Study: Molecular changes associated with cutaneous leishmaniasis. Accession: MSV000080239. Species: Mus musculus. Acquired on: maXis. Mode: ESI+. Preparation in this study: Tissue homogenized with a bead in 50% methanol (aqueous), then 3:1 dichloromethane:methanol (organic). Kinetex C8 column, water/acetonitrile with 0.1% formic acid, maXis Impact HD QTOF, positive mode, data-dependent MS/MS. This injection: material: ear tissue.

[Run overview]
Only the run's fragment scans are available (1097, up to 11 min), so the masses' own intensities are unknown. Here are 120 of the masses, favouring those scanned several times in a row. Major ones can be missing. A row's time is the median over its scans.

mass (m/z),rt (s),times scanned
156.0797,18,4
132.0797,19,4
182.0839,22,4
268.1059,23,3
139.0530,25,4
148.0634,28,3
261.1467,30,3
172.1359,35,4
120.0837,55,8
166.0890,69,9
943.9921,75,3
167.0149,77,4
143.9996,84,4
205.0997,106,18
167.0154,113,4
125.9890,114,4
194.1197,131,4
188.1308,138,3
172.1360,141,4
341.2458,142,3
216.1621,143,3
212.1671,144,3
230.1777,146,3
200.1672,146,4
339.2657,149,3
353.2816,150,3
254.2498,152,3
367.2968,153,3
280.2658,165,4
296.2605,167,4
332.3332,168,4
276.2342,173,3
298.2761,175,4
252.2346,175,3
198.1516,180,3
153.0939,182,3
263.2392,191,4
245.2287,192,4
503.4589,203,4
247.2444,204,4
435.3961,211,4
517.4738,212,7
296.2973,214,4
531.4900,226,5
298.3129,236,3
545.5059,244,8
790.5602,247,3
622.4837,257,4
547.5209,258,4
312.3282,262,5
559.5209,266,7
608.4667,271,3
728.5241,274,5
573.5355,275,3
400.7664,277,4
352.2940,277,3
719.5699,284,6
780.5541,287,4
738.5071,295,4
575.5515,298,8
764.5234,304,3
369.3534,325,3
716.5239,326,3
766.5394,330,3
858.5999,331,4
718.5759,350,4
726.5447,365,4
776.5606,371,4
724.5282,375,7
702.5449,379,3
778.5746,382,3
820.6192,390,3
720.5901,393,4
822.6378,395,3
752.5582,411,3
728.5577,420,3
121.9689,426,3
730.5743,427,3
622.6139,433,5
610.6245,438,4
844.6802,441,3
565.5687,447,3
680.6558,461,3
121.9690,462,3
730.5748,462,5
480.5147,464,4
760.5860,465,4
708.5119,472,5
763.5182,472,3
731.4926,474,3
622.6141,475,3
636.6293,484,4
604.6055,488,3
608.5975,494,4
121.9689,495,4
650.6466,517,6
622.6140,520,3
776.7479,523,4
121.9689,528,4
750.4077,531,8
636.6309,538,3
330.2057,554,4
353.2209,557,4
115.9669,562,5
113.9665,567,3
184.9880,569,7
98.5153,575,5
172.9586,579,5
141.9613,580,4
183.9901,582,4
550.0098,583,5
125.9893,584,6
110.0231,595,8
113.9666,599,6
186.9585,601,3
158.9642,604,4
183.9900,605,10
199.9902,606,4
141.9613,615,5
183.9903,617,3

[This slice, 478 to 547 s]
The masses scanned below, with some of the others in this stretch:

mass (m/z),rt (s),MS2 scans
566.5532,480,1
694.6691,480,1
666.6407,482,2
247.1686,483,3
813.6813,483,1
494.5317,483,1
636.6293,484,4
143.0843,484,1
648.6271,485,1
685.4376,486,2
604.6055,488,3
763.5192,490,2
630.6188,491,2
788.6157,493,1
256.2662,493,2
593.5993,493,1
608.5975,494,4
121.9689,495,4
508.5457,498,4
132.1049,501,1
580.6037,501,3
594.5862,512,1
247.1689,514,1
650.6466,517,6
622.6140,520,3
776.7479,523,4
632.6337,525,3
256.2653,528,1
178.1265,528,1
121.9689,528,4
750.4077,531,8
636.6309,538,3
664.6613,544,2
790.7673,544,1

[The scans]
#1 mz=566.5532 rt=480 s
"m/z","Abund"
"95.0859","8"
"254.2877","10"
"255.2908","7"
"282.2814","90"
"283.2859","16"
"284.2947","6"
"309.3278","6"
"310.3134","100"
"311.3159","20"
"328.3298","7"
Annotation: Ion formula probably C36H72NO3+. This scan alone may not settle the call.

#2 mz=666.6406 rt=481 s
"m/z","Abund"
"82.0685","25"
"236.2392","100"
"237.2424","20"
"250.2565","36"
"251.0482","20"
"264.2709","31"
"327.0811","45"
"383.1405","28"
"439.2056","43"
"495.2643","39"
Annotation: Ion formula probably C42H84NO4+. This scan alone may not settle the call. Some main peaks are unassigned, so the spectrum may be mixed.

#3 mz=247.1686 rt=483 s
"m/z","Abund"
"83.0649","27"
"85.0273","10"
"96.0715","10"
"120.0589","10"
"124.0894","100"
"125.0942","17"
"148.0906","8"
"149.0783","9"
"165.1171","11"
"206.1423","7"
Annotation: Ion formula probably C12H19N6+. This scan alone may not settle the call. Some main peaks are unassigned, so the spectrum may be mixed.

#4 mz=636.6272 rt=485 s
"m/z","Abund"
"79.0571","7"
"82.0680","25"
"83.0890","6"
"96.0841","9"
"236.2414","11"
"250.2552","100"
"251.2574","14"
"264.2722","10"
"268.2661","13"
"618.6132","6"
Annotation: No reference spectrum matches. Formula candidates: C41H82NO3+, score 0.36.

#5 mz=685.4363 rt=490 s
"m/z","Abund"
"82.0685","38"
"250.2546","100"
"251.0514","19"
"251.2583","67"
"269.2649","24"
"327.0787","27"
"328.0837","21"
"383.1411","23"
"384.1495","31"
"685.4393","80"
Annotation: Ion formula probably C42H63NaO4P+. Some main peaks are unassigned, so the spectrum may be mixed.

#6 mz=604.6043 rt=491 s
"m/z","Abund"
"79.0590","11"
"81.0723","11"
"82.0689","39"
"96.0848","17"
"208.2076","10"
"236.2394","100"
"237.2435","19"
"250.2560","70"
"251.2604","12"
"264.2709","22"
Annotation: Ion formula probably C40H78NO2+. Another ion of the same compound would help confirm this.

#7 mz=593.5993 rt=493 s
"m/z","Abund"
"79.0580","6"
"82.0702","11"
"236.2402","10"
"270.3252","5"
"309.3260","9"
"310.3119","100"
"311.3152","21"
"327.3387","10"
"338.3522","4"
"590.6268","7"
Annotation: Ion formula probably C38H77N2O2+.
Structure candidates for C38H76N2O2 [M+H]+, most likely first:
CCCCCCCCCCCCCCCCCC(=O)NCCNC(=O)CCCCCCCCCCCCCCCCC 0.39
CC(C)CCCCCCCCCCCCCCC(=O)NCCNC(=O)CCCCCCCCCCCCCCC(C)C 0.05
other 0.56
Peak formulas, by exact mass:
327.3387: C20H43N2O+
310.3119: C20H40NO+
309.3260: C20H41N2+

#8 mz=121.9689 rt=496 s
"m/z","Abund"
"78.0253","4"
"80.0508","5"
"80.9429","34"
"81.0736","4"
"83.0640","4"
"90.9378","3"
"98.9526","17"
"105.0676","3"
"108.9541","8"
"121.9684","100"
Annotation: Reads as inorganic or metal-containing ion.

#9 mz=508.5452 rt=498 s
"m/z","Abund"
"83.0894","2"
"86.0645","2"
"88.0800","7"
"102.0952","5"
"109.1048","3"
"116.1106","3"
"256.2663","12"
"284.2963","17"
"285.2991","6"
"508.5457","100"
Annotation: Ion formula probably C34H70NO+. This scan alone may not settle the call.

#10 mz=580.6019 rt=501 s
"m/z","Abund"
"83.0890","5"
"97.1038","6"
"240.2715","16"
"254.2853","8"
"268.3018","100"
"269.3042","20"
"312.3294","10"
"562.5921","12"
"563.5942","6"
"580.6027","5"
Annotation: C38H78NO2+; most likely C38H77NO2 as [M+H]+. No structure assigned. This scan alone may not settle the call.
Structure candidates for C38H77NO2 [M+H]+, most likely first:
N-[(2S,3R)-3-hydroxyoctadecan-2-yl]icosanamide, CCCCCCCCCCCCCCCCCCCC(=O)NC(C)C(O)CCCCCCCCCCCCCCC 0.06
CCCCCCCCCCCCCCCCCCCCCC(=O)NC(C)C(O)CCCCCCCCCCCCC (in silico) 0.04
CCCCCCCCCCCCCCCCCCCCCC(=O)NC(O)CCCCCCCCCCCCCCC (in silico) 0.03
other 0.87
Peak formulas, by exact mass:
580.6027: C38H78NO2+ (precursor)
562.5921: C38H76NO+ (H2O lost)
268.3018: C18H38N+
254.2853: C17H36N+

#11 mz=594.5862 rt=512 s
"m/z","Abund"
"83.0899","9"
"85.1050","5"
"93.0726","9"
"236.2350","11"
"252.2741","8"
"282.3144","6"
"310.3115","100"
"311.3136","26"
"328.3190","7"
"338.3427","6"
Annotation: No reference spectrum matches. Formula candidates: C38H76NO3+, score 0.13.

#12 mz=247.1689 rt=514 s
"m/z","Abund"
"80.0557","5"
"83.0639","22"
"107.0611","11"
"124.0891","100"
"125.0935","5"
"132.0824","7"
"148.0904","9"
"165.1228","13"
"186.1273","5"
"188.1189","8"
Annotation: Ion formula probably C16H23O2+. This scan alone may not settle the call.

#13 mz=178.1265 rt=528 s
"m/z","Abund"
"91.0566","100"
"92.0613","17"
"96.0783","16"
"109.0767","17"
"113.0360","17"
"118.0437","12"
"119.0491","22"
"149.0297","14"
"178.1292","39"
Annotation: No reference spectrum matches. Formula candidates: C8H20NOS+, score 0.22.

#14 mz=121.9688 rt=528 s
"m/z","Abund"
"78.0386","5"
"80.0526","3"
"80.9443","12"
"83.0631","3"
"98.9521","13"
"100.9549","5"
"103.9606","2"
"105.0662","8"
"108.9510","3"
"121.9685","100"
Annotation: Reads as inorganic or metal-containing ion.

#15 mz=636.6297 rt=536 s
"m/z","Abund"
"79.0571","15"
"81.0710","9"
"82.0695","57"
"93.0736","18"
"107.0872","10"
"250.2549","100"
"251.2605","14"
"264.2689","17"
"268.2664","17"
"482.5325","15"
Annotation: C41H82NO3+; most likely C41H81NO3 as [M+H]+. No structure assigned.
Peak formulas, by exact mass:
482.5325: C32H68NO+ (C9H14O2 lost)
264.2689: C18H34N+
250.2549: C17H32N+
81.0710: C6H9+

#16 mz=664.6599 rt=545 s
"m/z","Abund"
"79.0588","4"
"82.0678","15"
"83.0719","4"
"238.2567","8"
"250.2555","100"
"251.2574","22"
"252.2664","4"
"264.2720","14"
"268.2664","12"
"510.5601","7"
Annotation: Ion formula probably C43H86NO3+. This scan alone may not settle the call. Some main peaks are unassigned, so the spectrum may be mixed.

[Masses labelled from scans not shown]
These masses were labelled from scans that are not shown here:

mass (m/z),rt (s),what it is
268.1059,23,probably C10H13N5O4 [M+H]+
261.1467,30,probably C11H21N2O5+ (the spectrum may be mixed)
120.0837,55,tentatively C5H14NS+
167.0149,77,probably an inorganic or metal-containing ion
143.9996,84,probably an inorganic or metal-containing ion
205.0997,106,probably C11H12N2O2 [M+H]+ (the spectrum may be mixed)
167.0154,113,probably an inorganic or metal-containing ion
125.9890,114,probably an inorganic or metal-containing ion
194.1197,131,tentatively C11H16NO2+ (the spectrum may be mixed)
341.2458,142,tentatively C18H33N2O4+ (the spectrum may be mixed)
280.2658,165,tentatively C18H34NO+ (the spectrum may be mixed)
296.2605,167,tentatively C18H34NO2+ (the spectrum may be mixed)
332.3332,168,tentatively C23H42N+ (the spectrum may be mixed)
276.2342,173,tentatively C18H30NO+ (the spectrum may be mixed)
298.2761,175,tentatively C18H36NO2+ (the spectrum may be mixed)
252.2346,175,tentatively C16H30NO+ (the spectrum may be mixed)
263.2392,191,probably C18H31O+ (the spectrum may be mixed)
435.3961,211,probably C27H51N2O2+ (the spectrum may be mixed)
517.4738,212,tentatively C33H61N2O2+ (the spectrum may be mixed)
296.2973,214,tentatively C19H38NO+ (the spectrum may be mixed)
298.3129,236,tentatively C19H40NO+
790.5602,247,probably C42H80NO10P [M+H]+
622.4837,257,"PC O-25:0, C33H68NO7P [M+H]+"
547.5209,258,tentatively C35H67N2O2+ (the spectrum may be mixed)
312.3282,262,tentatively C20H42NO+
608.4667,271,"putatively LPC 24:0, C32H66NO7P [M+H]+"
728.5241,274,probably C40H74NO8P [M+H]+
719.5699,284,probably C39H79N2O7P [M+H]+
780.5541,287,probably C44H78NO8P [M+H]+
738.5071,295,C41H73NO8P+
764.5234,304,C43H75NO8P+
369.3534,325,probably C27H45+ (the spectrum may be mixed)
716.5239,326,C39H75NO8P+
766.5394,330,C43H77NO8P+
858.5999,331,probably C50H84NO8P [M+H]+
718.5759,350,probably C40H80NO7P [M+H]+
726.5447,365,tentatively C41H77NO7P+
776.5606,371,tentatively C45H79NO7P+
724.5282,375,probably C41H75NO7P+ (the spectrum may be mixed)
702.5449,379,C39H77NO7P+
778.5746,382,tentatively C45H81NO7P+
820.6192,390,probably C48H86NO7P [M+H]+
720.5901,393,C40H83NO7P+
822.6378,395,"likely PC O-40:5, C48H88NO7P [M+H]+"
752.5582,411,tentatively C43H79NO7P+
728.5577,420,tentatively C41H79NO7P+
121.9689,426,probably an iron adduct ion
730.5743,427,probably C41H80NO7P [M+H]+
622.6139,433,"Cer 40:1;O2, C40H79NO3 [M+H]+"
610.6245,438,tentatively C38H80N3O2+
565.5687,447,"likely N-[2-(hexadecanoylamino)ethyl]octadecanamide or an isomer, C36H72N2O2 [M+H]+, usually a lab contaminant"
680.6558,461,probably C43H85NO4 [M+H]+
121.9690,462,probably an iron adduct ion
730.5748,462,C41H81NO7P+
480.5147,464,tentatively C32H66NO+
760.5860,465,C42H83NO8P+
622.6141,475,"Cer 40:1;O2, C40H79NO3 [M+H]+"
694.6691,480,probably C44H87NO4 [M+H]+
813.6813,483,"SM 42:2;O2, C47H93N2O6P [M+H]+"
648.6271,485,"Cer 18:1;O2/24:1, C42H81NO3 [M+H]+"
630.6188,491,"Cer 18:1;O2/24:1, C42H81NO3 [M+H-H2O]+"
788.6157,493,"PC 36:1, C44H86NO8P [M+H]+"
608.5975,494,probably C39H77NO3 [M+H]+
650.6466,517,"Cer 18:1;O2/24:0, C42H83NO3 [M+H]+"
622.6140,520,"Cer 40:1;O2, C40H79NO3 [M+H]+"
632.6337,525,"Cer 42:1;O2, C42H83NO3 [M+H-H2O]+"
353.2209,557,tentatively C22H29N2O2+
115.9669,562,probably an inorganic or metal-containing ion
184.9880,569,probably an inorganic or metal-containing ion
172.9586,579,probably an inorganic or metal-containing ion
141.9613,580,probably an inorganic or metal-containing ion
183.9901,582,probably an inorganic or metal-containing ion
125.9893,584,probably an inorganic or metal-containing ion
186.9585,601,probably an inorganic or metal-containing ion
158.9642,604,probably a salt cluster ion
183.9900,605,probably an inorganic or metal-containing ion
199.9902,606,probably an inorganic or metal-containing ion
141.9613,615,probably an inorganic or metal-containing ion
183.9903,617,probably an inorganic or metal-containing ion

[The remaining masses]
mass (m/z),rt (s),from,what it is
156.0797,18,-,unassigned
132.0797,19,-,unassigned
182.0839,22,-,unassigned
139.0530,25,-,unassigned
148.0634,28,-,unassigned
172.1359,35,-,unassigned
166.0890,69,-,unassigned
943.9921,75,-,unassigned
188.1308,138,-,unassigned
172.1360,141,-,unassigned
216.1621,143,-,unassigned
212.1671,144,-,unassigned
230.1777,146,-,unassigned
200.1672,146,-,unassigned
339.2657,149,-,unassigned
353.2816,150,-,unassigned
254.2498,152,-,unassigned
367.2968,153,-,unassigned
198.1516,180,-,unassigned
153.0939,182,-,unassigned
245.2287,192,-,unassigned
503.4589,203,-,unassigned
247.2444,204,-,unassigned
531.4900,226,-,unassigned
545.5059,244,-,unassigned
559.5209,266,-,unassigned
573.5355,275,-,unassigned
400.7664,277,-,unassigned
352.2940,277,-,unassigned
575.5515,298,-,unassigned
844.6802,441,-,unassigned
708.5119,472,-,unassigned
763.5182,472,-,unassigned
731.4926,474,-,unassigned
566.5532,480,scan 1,tentatively C36H72NO3+
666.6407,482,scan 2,tentatively C42H84NO4+ (the spectrum may be mixed)
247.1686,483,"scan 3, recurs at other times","tentatively C12H19N6+ (the spectrum may be mixed) (perhaps background, or a peak's tail)"
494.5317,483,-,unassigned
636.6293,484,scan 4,unassigned
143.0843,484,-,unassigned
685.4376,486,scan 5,tentatively C42H63NaO4P+ (the spectrum may be mixed)
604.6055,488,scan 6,tentatively C40H78NO2+
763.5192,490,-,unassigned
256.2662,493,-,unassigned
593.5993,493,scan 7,tentatively C38H77N2O2+
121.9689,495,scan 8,probably an inorganic or metal-containing ion
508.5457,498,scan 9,tentatively C34H70NO+
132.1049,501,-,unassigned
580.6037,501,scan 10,probably C38H77NO2 [M+H]+
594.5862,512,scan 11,unassigned
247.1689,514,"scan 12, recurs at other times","tentatively C16H23O2+ (perhaps background, or a peak's tail)"
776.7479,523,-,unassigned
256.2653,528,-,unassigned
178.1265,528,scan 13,unassigned
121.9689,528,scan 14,probably an inorganic or metal-containing ion
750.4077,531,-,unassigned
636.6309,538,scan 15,probably C41H81NO3 [M+H]+
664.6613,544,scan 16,tentatively C43H86NO3+ (the spectrum may be mixed)
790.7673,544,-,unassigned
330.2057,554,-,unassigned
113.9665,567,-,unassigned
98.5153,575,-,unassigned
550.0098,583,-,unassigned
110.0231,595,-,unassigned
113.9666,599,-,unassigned